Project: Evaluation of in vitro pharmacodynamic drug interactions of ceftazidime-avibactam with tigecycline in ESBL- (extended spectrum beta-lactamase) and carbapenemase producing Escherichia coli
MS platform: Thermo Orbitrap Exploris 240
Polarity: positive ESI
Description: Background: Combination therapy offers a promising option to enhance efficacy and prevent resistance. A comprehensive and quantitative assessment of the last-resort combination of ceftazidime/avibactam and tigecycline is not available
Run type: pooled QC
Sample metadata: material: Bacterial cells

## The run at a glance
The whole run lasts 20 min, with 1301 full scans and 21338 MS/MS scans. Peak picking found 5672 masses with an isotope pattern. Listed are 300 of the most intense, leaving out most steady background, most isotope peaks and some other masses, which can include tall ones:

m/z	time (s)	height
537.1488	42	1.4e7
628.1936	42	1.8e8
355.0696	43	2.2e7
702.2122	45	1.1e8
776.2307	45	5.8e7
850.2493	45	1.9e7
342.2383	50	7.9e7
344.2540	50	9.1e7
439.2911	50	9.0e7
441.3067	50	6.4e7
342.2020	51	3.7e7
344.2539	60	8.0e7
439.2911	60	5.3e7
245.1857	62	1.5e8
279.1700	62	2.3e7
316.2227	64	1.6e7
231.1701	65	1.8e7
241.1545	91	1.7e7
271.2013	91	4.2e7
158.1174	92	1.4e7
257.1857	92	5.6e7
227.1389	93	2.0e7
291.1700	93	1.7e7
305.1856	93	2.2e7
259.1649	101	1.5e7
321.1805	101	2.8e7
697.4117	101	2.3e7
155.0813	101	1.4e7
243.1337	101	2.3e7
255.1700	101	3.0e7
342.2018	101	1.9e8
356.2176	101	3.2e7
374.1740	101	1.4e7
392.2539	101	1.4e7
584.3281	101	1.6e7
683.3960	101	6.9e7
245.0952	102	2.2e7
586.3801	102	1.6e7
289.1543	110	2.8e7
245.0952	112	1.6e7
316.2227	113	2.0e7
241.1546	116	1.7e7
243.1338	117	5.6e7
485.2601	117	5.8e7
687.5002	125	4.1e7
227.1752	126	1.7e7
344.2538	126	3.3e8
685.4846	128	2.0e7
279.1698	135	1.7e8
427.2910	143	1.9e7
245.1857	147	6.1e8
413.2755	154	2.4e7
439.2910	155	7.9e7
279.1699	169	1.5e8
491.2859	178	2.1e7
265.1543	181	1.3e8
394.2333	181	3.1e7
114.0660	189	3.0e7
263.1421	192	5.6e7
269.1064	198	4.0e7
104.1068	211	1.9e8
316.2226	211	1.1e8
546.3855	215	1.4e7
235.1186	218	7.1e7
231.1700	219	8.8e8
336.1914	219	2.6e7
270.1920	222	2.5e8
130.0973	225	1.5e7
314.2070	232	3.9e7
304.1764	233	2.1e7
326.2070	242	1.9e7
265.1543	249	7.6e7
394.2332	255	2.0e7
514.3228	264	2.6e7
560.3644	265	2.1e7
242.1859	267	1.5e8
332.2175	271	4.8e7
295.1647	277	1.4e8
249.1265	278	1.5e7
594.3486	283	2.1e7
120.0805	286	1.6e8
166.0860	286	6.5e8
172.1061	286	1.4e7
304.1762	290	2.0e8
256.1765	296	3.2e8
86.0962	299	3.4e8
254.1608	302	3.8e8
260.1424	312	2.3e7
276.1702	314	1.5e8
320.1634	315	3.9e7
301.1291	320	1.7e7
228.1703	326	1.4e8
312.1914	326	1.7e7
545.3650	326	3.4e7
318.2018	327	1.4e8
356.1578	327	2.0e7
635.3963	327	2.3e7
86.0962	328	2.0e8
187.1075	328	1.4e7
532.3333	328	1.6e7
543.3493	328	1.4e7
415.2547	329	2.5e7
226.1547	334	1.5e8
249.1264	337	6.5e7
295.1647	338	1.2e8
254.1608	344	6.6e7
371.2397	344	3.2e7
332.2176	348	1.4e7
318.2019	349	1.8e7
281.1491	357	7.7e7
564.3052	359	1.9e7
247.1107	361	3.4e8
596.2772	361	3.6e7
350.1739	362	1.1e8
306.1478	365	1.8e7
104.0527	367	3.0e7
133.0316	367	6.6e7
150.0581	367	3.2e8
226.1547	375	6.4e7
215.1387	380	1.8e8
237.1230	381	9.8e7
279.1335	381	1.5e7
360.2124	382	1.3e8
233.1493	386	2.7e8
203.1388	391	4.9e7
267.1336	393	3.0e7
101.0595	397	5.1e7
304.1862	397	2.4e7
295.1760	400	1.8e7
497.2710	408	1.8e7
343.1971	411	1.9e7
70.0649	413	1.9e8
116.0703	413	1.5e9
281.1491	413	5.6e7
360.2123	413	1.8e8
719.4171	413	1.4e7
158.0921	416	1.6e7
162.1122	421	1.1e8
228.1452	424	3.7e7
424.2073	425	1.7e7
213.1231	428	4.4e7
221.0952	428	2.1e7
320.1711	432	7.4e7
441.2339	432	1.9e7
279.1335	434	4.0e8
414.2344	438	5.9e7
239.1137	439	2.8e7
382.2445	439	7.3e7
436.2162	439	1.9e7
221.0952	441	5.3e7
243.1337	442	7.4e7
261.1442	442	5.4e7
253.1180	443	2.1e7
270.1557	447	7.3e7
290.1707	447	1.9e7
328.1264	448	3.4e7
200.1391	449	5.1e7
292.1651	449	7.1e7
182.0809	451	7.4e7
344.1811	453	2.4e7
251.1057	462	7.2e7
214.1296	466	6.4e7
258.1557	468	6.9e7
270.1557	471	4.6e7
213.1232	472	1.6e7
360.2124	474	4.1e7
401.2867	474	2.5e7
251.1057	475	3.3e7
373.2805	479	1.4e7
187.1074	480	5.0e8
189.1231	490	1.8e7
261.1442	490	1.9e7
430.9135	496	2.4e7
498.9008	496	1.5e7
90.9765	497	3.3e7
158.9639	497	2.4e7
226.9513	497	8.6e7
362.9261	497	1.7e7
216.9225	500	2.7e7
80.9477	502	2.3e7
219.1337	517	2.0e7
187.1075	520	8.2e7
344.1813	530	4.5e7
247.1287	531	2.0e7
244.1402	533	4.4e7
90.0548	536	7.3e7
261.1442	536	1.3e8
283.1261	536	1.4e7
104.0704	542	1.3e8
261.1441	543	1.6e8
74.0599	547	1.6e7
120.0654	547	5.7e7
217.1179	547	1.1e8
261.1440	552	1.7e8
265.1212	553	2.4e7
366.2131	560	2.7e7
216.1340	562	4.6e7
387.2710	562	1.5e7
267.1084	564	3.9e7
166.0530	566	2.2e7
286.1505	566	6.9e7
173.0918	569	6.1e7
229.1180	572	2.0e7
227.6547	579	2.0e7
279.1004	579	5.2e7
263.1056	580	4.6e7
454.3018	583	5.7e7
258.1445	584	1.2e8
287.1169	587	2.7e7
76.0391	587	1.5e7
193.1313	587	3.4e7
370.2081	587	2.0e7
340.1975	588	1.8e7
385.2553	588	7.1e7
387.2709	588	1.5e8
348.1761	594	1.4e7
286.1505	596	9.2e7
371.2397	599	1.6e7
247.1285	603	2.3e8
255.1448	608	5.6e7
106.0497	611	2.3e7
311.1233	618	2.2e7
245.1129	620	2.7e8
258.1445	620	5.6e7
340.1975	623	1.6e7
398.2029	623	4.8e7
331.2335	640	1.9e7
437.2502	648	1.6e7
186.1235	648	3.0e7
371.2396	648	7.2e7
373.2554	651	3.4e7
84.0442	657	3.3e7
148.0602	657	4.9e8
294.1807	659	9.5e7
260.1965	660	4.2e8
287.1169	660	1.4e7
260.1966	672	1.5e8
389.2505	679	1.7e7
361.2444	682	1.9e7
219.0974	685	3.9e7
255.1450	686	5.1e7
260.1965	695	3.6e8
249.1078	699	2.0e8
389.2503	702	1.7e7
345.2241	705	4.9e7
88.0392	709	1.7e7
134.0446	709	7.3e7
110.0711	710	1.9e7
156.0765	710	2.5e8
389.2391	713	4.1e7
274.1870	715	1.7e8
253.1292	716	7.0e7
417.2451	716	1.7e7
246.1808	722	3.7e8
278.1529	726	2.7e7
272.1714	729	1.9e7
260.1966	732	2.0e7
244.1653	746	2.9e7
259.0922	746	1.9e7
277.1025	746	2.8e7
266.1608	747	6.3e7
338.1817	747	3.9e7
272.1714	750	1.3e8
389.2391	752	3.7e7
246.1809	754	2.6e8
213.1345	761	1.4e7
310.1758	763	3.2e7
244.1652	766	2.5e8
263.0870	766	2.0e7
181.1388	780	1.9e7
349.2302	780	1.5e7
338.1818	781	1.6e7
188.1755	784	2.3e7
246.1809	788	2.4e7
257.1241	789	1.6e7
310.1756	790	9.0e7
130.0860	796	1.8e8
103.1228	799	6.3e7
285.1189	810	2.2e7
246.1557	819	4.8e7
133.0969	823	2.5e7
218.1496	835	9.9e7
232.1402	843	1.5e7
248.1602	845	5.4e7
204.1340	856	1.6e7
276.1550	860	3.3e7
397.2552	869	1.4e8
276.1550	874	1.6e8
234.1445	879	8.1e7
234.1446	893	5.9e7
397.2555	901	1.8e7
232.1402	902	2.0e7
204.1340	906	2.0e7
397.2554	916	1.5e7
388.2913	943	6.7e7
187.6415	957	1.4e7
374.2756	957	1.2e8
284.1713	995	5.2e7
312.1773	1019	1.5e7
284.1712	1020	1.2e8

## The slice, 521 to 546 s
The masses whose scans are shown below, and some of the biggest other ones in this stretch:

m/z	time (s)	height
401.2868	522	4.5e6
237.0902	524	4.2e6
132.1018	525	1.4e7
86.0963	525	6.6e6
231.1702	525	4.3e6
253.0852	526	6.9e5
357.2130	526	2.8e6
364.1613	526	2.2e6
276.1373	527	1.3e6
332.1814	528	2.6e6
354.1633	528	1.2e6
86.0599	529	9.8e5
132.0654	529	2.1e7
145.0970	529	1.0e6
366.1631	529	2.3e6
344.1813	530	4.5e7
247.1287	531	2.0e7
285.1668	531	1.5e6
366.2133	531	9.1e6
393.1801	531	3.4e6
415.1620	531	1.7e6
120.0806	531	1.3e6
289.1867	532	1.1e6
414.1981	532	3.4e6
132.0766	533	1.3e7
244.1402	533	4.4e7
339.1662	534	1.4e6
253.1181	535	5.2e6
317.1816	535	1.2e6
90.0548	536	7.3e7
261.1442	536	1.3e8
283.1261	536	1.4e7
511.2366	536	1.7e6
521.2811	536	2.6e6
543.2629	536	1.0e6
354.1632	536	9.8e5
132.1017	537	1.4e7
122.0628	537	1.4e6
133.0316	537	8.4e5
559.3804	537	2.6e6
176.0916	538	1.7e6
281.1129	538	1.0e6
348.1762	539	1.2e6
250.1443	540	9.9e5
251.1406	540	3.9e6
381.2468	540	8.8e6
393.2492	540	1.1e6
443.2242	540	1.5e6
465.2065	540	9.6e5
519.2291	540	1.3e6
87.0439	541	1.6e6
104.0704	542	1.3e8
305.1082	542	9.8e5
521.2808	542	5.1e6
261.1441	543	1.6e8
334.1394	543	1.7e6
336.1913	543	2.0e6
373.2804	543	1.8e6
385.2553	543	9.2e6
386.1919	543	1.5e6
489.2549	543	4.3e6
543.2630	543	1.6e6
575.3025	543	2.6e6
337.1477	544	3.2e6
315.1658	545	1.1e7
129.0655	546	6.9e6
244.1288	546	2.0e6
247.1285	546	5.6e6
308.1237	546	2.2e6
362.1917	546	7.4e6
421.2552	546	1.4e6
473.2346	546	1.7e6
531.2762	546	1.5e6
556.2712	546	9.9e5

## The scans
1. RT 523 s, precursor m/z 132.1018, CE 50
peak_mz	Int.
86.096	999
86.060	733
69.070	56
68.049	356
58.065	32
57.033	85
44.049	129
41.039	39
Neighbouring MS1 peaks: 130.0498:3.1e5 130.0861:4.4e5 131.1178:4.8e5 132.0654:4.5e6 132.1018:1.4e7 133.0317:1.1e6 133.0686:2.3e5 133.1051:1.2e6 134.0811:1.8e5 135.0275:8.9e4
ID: Composition C6H14NO2+; not identified further. May be an in-source fragment. (p = 1.00).
Annotated peaks:
  m/z 44.049 C2H6N+ (loss of C4H8O2)
  m/z 57.033 C3H5O+ (loss of C3H9NO)
  m/z 68.049 C4H6N+
  m/z 69.070 C5H9+ (loss of CH5NO2)
  m/z 86.060 C4H8NO+ (loss of C2H6O)
  m/z 86.096 C5H12N+ (loss of CH2O2)

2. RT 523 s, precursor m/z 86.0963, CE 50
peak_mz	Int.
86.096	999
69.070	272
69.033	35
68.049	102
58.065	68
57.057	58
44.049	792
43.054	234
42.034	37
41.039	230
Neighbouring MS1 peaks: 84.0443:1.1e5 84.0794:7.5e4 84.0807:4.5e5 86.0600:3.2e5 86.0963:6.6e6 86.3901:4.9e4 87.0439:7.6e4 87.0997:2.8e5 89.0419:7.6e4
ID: Composition C5H12N+; not identified further. (p = 1.00).
Annotated peaks:
  m/z 41.039 C3H5+ (loss of C2H7N)
  m/z 42.034 C2H4N+ (loss of C3H8)
  m/z 43.054 C3H7+ (loss of C2H5N)
  m/z 44.049 C2H6N+ (loss of C3H6)
  m/z 58.065 C3H8N+ (loss of C2H4)
  m/z 69.070 C5H9+ (loss of NH3)
  m/z 86.096 C5H12N+ precursor

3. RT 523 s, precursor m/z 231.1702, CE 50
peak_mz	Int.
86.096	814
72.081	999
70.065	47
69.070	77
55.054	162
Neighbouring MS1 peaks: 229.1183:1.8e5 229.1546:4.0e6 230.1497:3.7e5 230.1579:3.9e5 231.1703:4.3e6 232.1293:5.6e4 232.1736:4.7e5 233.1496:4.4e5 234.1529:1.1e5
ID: Neutral formula C11H22N2O3 ([M+H]+); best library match ValylIsoleucine, SMILES CCC(C)C(NC(=O)C(N)C(C)C)C(=O)O. No standard was run, so an isomer is possible.
Annotated peaks:
  m/z 55.054 C4H7+
  m/z 70.065 C4H8N+
  m/z 72.081 C4H10N+
  m/z 86.096 C5H12N+

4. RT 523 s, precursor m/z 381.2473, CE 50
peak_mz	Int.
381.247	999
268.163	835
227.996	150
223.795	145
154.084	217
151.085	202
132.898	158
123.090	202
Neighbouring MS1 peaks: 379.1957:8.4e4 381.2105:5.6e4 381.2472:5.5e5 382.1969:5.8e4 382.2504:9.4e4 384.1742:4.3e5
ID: C17H34N4NaO4+; most likely C17H34N4O4 as [M+Na]+. No structure assigned. (p = 0.94).
Possible structures for C17H34N4O4 [M+Na]+ (probability):
  Lys-Val-Leu, CC(C)CC(NC(=O)C(NC(=O)C(N)CCCCN)C(C)C)C(=O)O, p=12%
  Lys-Val-Ile, CCC(C)C(NC(=O)C(NC(=O)C(N)CCCCN)C(C)C)C(=O)O, p=9%
  none of these, p=79%
Annotated peaks:
  m/z 123.090 C5H12N2Na+
  m/z 151.085 C6H12N2NaO+
  m/z 154.084 C6H13NNaO2+
  m/z 268.163 C11H23N3NaO3+
  m/z 381.247 C17H34N4NaO4+ precursor

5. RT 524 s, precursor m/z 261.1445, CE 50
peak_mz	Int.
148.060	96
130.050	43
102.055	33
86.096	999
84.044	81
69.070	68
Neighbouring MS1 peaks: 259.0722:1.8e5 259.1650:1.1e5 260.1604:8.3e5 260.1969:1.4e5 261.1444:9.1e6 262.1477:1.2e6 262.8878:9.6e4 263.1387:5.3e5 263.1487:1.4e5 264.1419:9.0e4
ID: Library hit: Leu-Glu; C11H20N2O5; [M+H]+; CC(C)CC(N)C(=O)NC(CCC(=O)O)C(=O)O. The isomer Isoleucylglutamate (CCC(C)C(N)C(=O)NC(CCC(=O)O)C(=O)O) fits about as well.
Annotated peaks:
  m/z 69.070 C5H9+
  m/z 84.044 C4H6NO+
  m/z 86.096 C5H12N+
  m/z 102.055 C4H8NO2+
  m/z 130.050 C5H8NO3+
  m/z 148.060 C5H10NO4+

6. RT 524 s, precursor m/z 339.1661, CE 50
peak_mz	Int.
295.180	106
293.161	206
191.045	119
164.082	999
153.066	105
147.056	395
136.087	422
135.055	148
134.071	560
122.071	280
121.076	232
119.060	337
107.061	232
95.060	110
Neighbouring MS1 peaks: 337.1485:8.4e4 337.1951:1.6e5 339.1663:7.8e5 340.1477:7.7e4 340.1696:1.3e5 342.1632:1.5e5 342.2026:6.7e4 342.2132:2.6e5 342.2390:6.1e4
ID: C15H23N4O5+; most likely C15H22N4O5 as [M+H]+. No structure assigned. (p = 0.92).
Annotated peaks:
  m/z 95.060 C5H7N2+
  m/z 107.061 C6H7N2+
  m/z 119.060 C7H7N2+
  m/z 121.076 C7H9N2+
  m/z 122.071 C6H8N3+
  m/z 134.071 C7H8N3+
  m/z 135.055 C7H7N2O+
  m/z 136.087 C7H10N3+
  m/z 147.056 C8H7N2O+
  m/z 153.066 C7H9N2O2+
  m/z 164.082 C8H10N3O+
  m/z 191.045 C9H7N2O3+
  m/z 293.161 C14H21N4O3+ (loss of CH2O2)

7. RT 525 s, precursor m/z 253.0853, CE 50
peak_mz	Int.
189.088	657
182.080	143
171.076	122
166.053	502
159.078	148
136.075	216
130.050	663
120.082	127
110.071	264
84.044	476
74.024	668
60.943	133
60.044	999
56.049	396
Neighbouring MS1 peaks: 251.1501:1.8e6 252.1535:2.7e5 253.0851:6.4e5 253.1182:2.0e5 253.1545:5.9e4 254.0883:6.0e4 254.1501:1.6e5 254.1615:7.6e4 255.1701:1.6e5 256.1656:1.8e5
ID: C8H17N2O5S+; most likely C8H16N2O5S as [M+H]+. No structure assigned. (p = 0.99).
Possible structures for C8H16N2O5S [M+H]+ (probability):
  CS(=O)CCC(NC(=O)C(N)CO)C(=O)O (in silico), p=16%
  none of these, p=84%
Annotated peaks:
  m/z 56.049 C3H6N+
  m/z 60.044 C2H6NO+
  m/z 74.024 C2H4NO2+
  m/z 84.044 C4H6NO+
  m/z 120.082 C8H10N+
  m/z 130.050 C5H8NO3+
  m/z 136.075 C8H10NO+
  m/z 166.053 C5H12NO3S+ (loss of C3H5NO2)
  m/z 171.076 C7H11N2O3+
  m/z 189.088 C7H13N2O4+ (loss of CH4OS)

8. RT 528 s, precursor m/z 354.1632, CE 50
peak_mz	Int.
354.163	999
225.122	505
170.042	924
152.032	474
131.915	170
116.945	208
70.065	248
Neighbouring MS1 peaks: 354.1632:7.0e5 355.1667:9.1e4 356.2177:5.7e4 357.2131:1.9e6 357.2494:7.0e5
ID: C14H25N3NaO6+; most likely C14H25N3O6 as [M+Na]+. No structure assigned. (p = 0.97).
Annotated peaks:
  m/z 70.065 C4H8N+
  m/z 152.032 C5H7NNaO3+
  m/z 170.042 C5H9NNaO4+
  m/z 354.163 C14H25N3NaO6+ precursor

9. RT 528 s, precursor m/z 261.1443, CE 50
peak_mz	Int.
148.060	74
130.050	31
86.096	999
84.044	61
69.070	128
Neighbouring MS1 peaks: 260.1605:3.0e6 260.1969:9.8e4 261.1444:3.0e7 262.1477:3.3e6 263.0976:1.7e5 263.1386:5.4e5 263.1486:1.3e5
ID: C11H20N2O5, [M+H]+: Leu-Glu or an isomer (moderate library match). CC(C)CC(N)C(=O)NC(CCC(=O)O)C(=O)O The spectrum does not separate it from Isoleucylglutamate (CCC(C)C(N)C(=O)NC(CCC(=O)O)C(=O)O).
Annotated peaks:
  m/z 69.070 C5H9+
  m/z 84.044 C4H6NO+
  m/z 86.096 C5H12N+
  m/z 130.050 C5H8NO3+
  m/z 148.060 C5H10NO4+

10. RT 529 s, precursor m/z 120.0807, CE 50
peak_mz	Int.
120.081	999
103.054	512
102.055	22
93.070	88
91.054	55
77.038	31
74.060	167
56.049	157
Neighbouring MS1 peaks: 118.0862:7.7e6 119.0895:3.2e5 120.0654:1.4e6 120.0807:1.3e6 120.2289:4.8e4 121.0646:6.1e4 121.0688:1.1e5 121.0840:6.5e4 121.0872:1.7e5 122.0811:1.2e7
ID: Composition C8H10N+; not identified further. May be an in-source fragment. (p = 1.00).
Annotated peaks:
  m/z 56.049 C3H6N+ (loss of C5H4)
  m/z 77.038 C6H5+ (loss of C2H5N)
  m/z 91.054 C7H7+ (loss of CH3N)
  m/z 93.070 C7H9+ (loss of HCN)
  m/z 103.054 C8H7+ (loss of NH3)
  m/z 120.081 C8H10N+ precursor

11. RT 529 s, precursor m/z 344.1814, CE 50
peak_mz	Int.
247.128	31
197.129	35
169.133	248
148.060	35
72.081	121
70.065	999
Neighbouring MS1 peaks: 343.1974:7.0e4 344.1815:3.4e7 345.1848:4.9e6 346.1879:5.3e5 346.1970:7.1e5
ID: [M+H]+ of C15H25N3O6; probably Pro-Val-Glu, CC(C)C(NC(=O)C1CCCN1)C(=O)NC(CCC(=O)O)C(=O)O or a near isomer. (p = 0.73).
Annotated peaks:
  m/z 70.065 C4H8N+
  m/z 72.081 C4H10N+
  m/z 169.133 C9H17N2O+

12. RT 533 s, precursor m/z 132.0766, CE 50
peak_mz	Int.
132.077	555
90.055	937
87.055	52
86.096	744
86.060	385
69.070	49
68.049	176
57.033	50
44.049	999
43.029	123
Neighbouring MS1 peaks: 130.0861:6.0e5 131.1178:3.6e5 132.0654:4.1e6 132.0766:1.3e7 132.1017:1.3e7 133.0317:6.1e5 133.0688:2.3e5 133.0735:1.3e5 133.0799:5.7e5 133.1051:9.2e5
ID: [M+H]+ of C4H9N3O2, probably Creatine, CN(CC(=O)O)C(=N)N. (p = 0.87) The spectrum may be mixed.
Possible structures for C4H9N3O2 [M+H]+ (probability):
  Creatine, CN(CC(=O)O)C(=N)N, p=87%
  none of these, p=13%
Annotated peaks:
  m/z 44.049 C2H6N+ (loss of C2H4N2O2)
  m/z 57.033 C3H5O+ (loss of CH5N3O)
  m/z 87.055 C3H7N2O+ (loss of CH3NO)
  m/z 90.055 C3H8NO2+ (loss of CH2N2)
  m/z 132.077 C4H10N3O2+ precursor

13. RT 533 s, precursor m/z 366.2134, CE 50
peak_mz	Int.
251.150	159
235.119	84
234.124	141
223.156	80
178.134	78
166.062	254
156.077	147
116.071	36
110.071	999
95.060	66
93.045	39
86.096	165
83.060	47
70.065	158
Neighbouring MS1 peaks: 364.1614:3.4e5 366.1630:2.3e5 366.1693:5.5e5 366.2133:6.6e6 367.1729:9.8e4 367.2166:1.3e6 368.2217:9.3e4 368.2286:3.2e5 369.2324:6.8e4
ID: Tentatively CC(C)CC(N)C(=O)NC(Cc1cnc[nH]1)C(=O)N1CCCC1C(=O)O or a related isomer (C17H27N5O4, [M+H]+). (p = 0.52).
Possible structures for C17H27N5O4 [M+H]+ (probability):
  CC(C)CC(N)C(=O)NC(Cc1cnc[nH]1)C(=O)N1CCCC1C(=O)O, p=39%
  CCC(C)C(N)C(=O)NC(Cc1cnc[nH]1)C(=O)N1CCCC1C(=O)O, p=17%
  none of these, p=44%
Annotated peaks:
  m/z 70.065 C4H8N+
  m/z 83.060 C4H7N2+
  m/z 86.096 C5H12N+
  m/z 95.060 C5H7N2+
  m/z 110.071 C5H8N3+
  m/z 156.077 C6H10N3O2+
  m/z 166.062 C7H8N3O2+
  m/z 178.134 C10H16N3+
  m/z 223.156 C11H19N4O+
  m/z 234.124 C12H16N3O2+
  m/z 235.119 C11H15N4O2+
  m/z 251.150 C12H19N4O2+

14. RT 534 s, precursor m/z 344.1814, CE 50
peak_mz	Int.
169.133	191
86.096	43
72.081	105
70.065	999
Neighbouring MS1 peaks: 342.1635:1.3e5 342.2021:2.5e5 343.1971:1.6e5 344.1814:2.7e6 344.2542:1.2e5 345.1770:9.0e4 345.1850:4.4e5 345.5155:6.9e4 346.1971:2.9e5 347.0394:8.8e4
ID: [M+H]+ of C15H25N3O6; probably Pro-Val-Glu, CC(C)C(NC(=O)C1CCCN1)C(=O)NC(CCC(=O)O)C(=O)O or a near isomer. (p = 0.73).
Annotated peaks:
  m/z 70.065 C4H8N+
  m/z 72.081 C4H10N+
  m/z 86.096 C5H12N+
  m/z 169.133 C9H17N2O+

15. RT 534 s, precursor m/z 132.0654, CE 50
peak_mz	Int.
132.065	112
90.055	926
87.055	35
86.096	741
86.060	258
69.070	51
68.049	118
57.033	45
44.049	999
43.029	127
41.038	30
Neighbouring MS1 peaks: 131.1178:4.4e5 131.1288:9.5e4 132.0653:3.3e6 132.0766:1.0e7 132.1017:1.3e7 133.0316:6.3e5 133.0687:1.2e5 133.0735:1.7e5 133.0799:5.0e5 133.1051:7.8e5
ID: Tentatively 4-hydroxyproline, O=C(O)C1CC(O)CN1 (C5H9NO3, [M+H]+). This scan alone may not settle the call. (p = 0.52) The spectrum may be mixed.
Possible structures for C5H9NO3 [M+H]+ (probability):
  4-hydroxyproline, O=C(O)C1CC(O)CN1, p=52%
  none of these, p=48%
Annotated peaks:
  m/z 44.049 C2H6N+ (loss of C3H4O3)
  m/z 57.033 C3H5O+ (loss of C2H5NO2)
  m/z 68.049 C4H6N+ (loss of CH2O2 + H2O)
  m/z 86.060 C4H8NO+ (loss of CH2O2)
  m/z 90.055 C3H8NO2+ (loss of C2H2O)
  m/z 132.065 C5H10NO3+ precursor

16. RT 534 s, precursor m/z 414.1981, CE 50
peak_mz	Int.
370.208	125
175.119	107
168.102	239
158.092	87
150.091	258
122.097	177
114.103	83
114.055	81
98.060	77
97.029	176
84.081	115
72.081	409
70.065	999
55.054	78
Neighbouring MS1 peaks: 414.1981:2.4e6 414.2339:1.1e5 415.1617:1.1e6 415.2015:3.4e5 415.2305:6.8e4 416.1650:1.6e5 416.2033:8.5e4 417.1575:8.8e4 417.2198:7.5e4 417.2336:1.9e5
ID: C17H28N5O7+; most likely C17H27N5O7 as [M+H]+. No structure assigned. This scan alone may not settle the call. (p = 0.92).
Possible structures for C17H27N5O7 [M+H]+ (probability):
  CC(NC(=O)C1CCCN1C(=O)CNC(=O)C1CC(O)CN1)C(=O)NCC(=O)O (in silico), p=15%
  none of these, p=85%
Annotated peaks:
  m/z 55.054 C4H7+
  m/z 70.065 C4H8N+
  m/z 72.081 C4H10N+
  m/z 84.081 C5H10N+
  m/z 97.029 C5H5O2+
  m/z 98.060 C5H8NO+
  m/z 114.055 C5H8NO2+
  m/z 114.103 C5H12N3+
  m/z 122.097 C8H12N+
  m/z 150.091 C9H12NO+
  m/z 158.092 C6H12N3O2+
  m/z 168.102 C9H14NO2+
  m/z 175.119 C6H15N4O2+
  m/z 370.208 C16H28N5O5+ (loss of CO2)

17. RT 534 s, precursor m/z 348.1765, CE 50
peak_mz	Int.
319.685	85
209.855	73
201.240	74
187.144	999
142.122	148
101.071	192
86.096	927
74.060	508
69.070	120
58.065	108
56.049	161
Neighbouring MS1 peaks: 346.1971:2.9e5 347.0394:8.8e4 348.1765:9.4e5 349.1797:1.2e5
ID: Tentatively Thr-Ile-Asp, CCC(C)C(NC(=O)C(N)C(C)O)C(=O)NC(CC(=O)O)C(=O)O or a related isomer (C14H25N3O7, [M+H]+). (p = 0.59).
Annotated peaks:
  m/z 56.049 C3H6N+
  m/z 58.065 C3H8N+
  m/z 69.070 C5H9+
  m/z 74.060 C3H8NO+
  m/z 86.096 C5H12N+
  m/z 101.071 C4H9N2O+
  m/z 142.122 C8H16NO+
  m/z 187.144 C9H19N2O2+

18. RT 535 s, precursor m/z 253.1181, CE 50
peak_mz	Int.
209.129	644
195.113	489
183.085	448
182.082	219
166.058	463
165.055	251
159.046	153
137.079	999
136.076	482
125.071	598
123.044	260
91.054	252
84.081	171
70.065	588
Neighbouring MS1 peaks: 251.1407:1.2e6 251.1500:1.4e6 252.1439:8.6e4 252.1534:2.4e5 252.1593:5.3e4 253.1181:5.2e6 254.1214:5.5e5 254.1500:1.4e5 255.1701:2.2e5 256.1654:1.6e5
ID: C12H17N2O4+; most likely C12H16N2O4 as [M+H]+. No structure assigned. (p = 0.79).
Possible structures for C12H16N2O4 [M+H]+ (probability):
  CC(N)C(=O)NC(Cc1ccc(O)cc1)C(=O)O, p=40%
  H-Beta-Ala-Tyr-OH, NCCC(=O)NC(Cc1ccc(O)cc1)C(=O)O, p=3%
  none of these, p=57%
Annotated peaks:
  m/z 70.065 C4H8N+
  m/z 84.081 C5H10N+
  m/z 91.054 C7H7+
  m/z 123.044 C7H7O2+
  m/z 125.071 C6H9N2O+
  m/z 136.076 C8H10NO+
  m/z 165.055 C9H9O3+ (loss of C3H8N2O)
  m/z 182.082 C9H12NO3+ (loss of C3H5NO)
  m/z 195.113 C10H15N2O2+ (loss of C2H2O2)
  m/z 209.129 C11H17N2O2+ (loss of CO2)

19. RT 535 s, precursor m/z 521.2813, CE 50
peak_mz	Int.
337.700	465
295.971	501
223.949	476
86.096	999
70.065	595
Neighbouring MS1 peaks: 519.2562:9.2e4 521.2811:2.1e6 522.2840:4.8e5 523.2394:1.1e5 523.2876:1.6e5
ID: Comes out with scan 5, and together they fit one molecule, C11H20N2O5, as [M+H]+ there and [2M+H]+ here. [2M+H]+ of C11H20N2O5; probably Leu-Glu, CC(C)CC(N)C(=O)NC(CCC(=O)O)C(=O)O or a near isomer. (p = 0.72). Class: Carboxylic acids and derivatives. This ion alone may not settle the call.
Annotated peaks:
  m/z 70.065 C4H8N+
  m/z 86.096 C5H12N+

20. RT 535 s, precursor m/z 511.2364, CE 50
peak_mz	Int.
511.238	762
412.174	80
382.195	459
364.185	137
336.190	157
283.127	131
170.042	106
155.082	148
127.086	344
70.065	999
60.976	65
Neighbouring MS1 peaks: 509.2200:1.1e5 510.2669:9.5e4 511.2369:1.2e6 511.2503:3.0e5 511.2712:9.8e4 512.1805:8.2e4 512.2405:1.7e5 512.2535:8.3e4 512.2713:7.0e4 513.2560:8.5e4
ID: C21H36N4NaO9+; most likely C21H36N4O9 as [M+Na]+. No structure assigned. (p = 0.78).
Annotated peaks:
  m/z 70.065 C4H8N+
  m/z 127.086 C6H11N2O+
  m/z 155.082 C7H11N2O2+
  m/z 170.042 C5H9NNaO4+
  m/z 283.127 C11H20N2NaO5+
  m/z 382.195 C16H29N3NaO6+
  m/z 511.238 C21H36N4NaO9+ precursor

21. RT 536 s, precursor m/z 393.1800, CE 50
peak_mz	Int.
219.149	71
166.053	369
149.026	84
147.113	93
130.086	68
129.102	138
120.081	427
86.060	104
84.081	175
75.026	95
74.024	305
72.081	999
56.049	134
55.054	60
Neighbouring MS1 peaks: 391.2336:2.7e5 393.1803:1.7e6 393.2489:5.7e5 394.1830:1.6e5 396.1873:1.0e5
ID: Tentative composition C15H29N4O6S+. (p = 0.85).
Annotated peaks:
  m/z 55.054 C4H7+
  m/z 56.049 C3H6N+
  m/z 72.081 C4H10N+
  m/z 74.024 C2H4NO2+
  m/z 84.081 C5H10N+
  m/z 86.060 C4H8NO+
  m/z 120.081 C8H10N+
  m/z 129.102 C6H13N2O+
  m/z 130.086 C6H12NO2+
  m/z 147.113 C6H15N2O2+
  m/z 149.026 C5H9O3S+
  m/z 166.053 C5H12NO3S+
  m/z 219.149 C13H19N2O+

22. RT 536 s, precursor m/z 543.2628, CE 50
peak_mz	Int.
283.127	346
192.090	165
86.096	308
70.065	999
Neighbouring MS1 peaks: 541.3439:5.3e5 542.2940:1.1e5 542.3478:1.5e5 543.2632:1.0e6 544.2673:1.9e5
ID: [2M+Na]+ of C11H20N2O5; probably Leu-Glu, CC(C)CC(N)C(=O)NC(CCC(=O)O)C(=O)O or a near isomer. This ion alone may not settle the call. (p = 0.81).
Annotated peaks:
  m/z 70.065 C4H8N+
  m/z 86.096 C5H12N+
  m/z 192.090 C10H12N2O2+•
  m/z 283.127 C11H20N2NaO5+

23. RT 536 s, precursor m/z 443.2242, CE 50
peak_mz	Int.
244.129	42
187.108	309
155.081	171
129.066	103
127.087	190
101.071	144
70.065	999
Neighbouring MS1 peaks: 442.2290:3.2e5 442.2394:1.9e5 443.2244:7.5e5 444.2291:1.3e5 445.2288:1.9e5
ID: C18H31N6O7+; most likely C18H30N6O7 as [M+H]+. No structure assigned. (p = 0.84). Class: Polypeptides.
Possible structures for C18H30N6O7 [M+H]+ (probability):
  CC(N)C(=O)NCC(=O)NC(C)C(=O)NCC(=O)N1CCCC1C(=O)NC(C)C(=O)O (in silico), p=6%
  CC(NC(=O)C1CCCN1C(=O)CNC(=O)C(C)NC(=O)C(C)NC(=O)CN)C(=O)O (in silico), p=5%
  none of these, p=89%
Annotated peaks:
  m/z 70.065 C4H8N+
  m/z 101.071 C4H9N2O+
  m/z 127.087 C6H11N2O+
  m/z 129.066 C5H9N2O2+
  m/z 155.081 C7H11N2O2+
  m/z 187.108 C8H15N2O3+
  m/z 244.129 C10H18N3O4+

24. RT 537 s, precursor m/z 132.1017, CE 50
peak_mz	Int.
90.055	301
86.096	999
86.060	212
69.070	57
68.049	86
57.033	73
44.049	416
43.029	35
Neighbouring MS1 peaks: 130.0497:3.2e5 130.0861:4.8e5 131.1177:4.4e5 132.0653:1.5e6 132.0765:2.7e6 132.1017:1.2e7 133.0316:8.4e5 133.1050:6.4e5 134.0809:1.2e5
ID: [M+H]+ of C6H13NO2; probably Leucine, CC(C)CC(N)C(=O)O or a near isomer. (p = 0.82). Class: Carboxylic acids and derivatives.
Annotated peaks:
  m/z 44.049 C2H6N+ (loss of C4H8O2)
  m/z 57.033 C3H5O+ (loss of C3H9NO)
  m/z 68.049 C4H6N+
  m/z 69.070 C5H9+ (loss of CH5NO2)
  m/z 86.060 C4H8NO+ (loss of C2H6O)
  m/z 86.096 C5H12N+ (loss of CH2O2)
  m/z 90.055 C3H8NO2+ (loss of C3H6)

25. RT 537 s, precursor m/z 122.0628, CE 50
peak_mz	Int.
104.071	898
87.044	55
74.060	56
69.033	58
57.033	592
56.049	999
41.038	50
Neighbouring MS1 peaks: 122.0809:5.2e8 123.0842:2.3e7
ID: Low-mass fragments fit 74.060 C3H8NO+. No formula scored well. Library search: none. The spectrum may be mixed.

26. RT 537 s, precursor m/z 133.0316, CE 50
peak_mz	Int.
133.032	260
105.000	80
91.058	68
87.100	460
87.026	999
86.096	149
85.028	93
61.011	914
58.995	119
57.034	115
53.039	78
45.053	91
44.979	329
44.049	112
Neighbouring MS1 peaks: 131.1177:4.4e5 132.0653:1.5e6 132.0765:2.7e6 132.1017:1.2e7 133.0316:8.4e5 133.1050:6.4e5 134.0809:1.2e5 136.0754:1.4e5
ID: Mass differences fit CH2O2 to 87.026. Low-mass fragments fit 85.028 C4H5O2+, 57.034 C3H5O+, 53.039 C4H5+. No formula scored well. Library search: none.

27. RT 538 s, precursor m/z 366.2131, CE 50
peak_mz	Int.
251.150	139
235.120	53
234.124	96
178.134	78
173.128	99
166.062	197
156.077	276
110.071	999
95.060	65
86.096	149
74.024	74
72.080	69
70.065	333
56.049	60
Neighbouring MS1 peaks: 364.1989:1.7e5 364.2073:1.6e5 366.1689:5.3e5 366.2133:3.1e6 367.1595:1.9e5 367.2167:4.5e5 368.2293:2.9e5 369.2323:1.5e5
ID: Tentatively CCC(C)C(NC(=O)C1CCCN1)C(=O)NC(Cc1cnc[nH]1)C(=O)O or a related isomer (C17H27N5O4, [M+H]+). (p = 0.51).
Possible structures for C17H27N5O4 [M+H]+ (probability):
  CCC(C)C(NC(=O)C1CCCN1)C(=O)NC(Cc1cnc[nH]1)C(=O)O, p=18%
  CC(C)CC(NC(=O)C1CCCN1)C(=O)NC(Cc1cnc[nH]1)C(=O)O, p=8%
  none of these, p=74%
Annotated peaks:
  m/z 56.049 C3H6N+
  m/z 70.065 C4H8N+
  m/z 72.080 C4H10N+
  m/z 74.024 C2H4NO2+
  m/z 86.096 C5H12N+
  m/z 95.060 C5H7N2+
  m/z 110.071 C5H8N3+
  m/z 156.077 C6H10N3O2+
  m/z 166.062 C9H10O3+•
  m/z 173.128 C8H17N2O2+
  m/z 178.134 C10H16N3+
  m/z 234.124 C12H16N3O2+
  m/z 235.120 C11H15N4O2+
  m/z 251.150 C12H19N4O2+

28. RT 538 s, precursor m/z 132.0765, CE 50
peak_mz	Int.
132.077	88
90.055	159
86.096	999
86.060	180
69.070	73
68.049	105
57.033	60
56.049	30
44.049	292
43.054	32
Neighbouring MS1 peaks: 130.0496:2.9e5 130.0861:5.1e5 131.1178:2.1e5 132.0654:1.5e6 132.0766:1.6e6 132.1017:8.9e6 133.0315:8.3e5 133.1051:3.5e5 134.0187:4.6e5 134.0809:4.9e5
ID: Composition C4H10N3O2+; not identified further. Some main peaks are unassigned, so the spectrum may be mixed. The spectrum may be mixed.

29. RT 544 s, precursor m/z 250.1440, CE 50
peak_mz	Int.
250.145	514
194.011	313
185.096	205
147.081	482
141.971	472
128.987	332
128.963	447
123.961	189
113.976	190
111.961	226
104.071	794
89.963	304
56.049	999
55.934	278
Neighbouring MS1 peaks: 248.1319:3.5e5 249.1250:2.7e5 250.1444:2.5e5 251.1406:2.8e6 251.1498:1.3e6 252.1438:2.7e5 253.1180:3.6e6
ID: Low-mass fragments fit 104.071 C4H10NO2+, 56.049 C3H6N+. No formula scored well. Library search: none.

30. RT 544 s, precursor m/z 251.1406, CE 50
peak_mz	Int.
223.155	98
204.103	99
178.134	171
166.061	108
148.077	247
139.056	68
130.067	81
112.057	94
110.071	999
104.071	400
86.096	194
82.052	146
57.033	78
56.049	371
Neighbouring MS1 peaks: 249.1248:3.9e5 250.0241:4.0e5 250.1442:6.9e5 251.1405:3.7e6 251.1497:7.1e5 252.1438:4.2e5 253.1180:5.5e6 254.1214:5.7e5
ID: Low-mass fragments fit 104.071 C4H10NO2+, 86.096 C5H12N+, 57.033 C3H5O+, 56.049 C3H6N+. No formula scored well. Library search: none.

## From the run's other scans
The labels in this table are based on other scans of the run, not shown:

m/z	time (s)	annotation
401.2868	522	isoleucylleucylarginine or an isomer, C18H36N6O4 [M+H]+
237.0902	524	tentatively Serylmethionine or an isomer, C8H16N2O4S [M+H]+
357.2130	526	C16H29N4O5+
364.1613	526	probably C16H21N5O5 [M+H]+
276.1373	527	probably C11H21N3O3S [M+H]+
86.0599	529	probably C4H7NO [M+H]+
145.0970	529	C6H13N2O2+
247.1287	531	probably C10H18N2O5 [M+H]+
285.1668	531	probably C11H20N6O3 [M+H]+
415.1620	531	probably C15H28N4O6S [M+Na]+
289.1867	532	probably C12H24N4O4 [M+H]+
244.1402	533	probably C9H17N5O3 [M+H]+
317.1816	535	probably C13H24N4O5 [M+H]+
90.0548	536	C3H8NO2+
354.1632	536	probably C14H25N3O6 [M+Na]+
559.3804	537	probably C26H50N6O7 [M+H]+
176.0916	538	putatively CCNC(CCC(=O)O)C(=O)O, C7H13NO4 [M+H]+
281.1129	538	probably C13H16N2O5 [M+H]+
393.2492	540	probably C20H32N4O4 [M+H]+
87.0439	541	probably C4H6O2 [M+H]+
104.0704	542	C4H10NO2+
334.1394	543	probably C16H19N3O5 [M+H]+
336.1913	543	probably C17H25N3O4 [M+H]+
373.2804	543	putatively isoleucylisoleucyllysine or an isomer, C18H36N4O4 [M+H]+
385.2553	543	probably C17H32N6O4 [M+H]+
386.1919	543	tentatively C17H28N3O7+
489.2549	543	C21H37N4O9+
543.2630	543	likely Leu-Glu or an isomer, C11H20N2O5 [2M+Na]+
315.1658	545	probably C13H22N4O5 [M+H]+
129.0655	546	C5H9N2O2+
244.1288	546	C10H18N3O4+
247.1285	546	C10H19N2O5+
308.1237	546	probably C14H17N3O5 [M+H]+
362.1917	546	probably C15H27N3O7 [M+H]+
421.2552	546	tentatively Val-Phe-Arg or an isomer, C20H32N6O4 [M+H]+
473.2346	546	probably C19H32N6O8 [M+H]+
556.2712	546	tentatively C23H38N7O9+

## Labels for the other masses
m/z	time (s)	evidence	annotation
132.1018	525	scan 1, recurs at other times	C6H14NO2+ (perhaps background, or a peak's tail)
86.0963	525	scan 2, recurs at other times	C5H12N+ (perhaps background, or a peak's tail)
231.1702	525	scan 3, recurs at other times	putatively ValylIsoleucine or an isomer, C11H22N2O3 [M+H]+ (perhaps background, or a peak's tail)
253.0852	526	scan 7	probably C8H16N2O5S [M+H]+
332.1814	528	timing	probably [M+H]+ of the molecule that gives 354.1633 (C14H25N3O6)
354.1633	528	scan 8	probably C14H25N3O6 [M+Na]+
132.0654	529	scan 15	tentatively 4-hydroxyproline, C5H9NO3 [M+H]+ (the spectrum may be mixed)
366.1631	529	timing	probably [M+Na]+ of the molecule that gives 344.1813 (likely Pro-Val-Glu or an isomer)
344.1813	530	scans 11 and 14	likely Pro-Val-Glu or an isomer, C15H25N3O6 [M+H]+
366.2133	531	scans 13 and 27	tentatively CC(C)CC(N)C(=O)NC(Cc1cnc[nH]1)C(=O)N1CCCC1C(=O)O or an isomer, C17H27N5O4 [M+H]+
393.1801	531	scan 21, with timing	probably [M+H]+ of the molecule that gives 415.1620 (C15H28N4O6S)
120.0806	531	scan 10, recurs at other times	C8H10N+ (perhaps background, or a peak's tail)
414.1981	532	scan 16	probably C17H27N5O7 [M+H]+
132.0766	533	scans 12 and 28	likely Creatine, C4H9N3O2 [M+H]+ (the spectrum may be mixed)
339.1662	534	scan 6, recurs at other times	probably C15H22N4O5 [M+H]+ (perhaps background, or a peak's tail)
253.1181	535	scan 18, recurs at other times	probably C12H16N2O4 [M+H]+ (perhaps background, or a peak's tail)
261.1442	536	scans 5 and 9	putatively Leu-Glu or an isomer, C11H20N2O5 [M+H]+
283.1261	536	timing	probably [M+Na]+ of the molecule that gives 261.1442 (putatively Leu-Glu or an isomer)
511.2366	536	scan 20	probably C21H36N4O9 [M+Na]+
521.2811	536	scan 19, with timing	probably [2M+H]+ of the molecule that gives 261.1442 (putatively Leu-Glu or an isomer)
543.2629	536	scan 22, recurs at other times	likely Leu-Glu or an isomer, C11H20N2O5 [2M+Na]+ (perhaps background, or a peak's tail)
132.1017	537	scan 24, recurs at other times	likely Leucine or an isomer, C6H13NO2 [M+H]+ (perhaps background, or a peak's tail)
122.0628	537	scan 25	unlabelled
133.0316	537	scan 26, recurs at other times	unlabelled (perhaps background, or a peak's tail)
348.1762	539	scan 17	tentatively Thr-Ile-Asp or an isomer, C14H25N3O7 [M+H]+
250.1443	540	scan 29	unlabelled
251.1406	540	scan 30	unlabelled
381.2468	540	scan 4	probably C17H34N4O4 [M+Na]+
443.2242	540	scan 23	probably C18H30N6O7 [M+H]+
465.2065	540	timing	probably [M+Na]+ of the molecule that gives 443.2242 (C18H30N6O7)
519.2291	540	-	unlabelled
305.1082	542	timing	probably [M+2Na-H]+ of the molecule that gives 543.2630 (likely Leu-Glu or an isomer)
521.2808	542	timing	probably [2M+H]+ of the molecule that gives 543.2630 (likely Leu-Glu or an isomer)
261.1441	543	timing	probably [M+H]+ of the molecule that gives 543.2630 (likely Leu-Glu or an isomer)
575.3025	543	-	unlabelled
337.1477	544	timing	probably [M+Na]+ of the molecule that gives 315.1658 (C13H22N4O5)
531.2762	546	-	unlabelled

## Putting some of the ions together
- At 528 s, 2 masses probably come from one molecule, C14H25N3O6: 354.1633 [M+Na]+ and 332.1814 [M+H]+.
- At 530 s, 2 masses probably come from one molecule, likely Pro-Val-Glu or an isomer (C15H25N3O6): 344.1813 [M+H]+ and 366.1631 [M+Na]+.
- At 531 s, 2 masses probably come from one molecule, C15H28N4O6S: 415.1620 [M+Na]+ and 393.1801 [M+H]+.
- At 536 s, 3 masses probably come from one molecule, putatively Leu-Glu or an isomer (C11H20N2O5): 261.1442 [M+H]+, 283.1261 [M+Na]+ and 521.2811 [2M+H]+.
- At 540 s, 2 masses probably come from one molecule, C18H30N6O7: 443.2242 [M+H]+ and 465.2065 [M+Na]+.
- At 543 s, 4 masses probably come from one molecule, likely Leu-Glu or an isomer (C11H20N2O5): 543.2630 [2M+Na]+, 261.1441 [M+H]+, 305.1082 [M+2Na-H]+ and 521.2808 [2M+H]+.
- At 545 s, 2 masses probably come from one molecule, C13H22N4O5: 315.1658 [M+H]+ and 337.1477 [M+Na]+.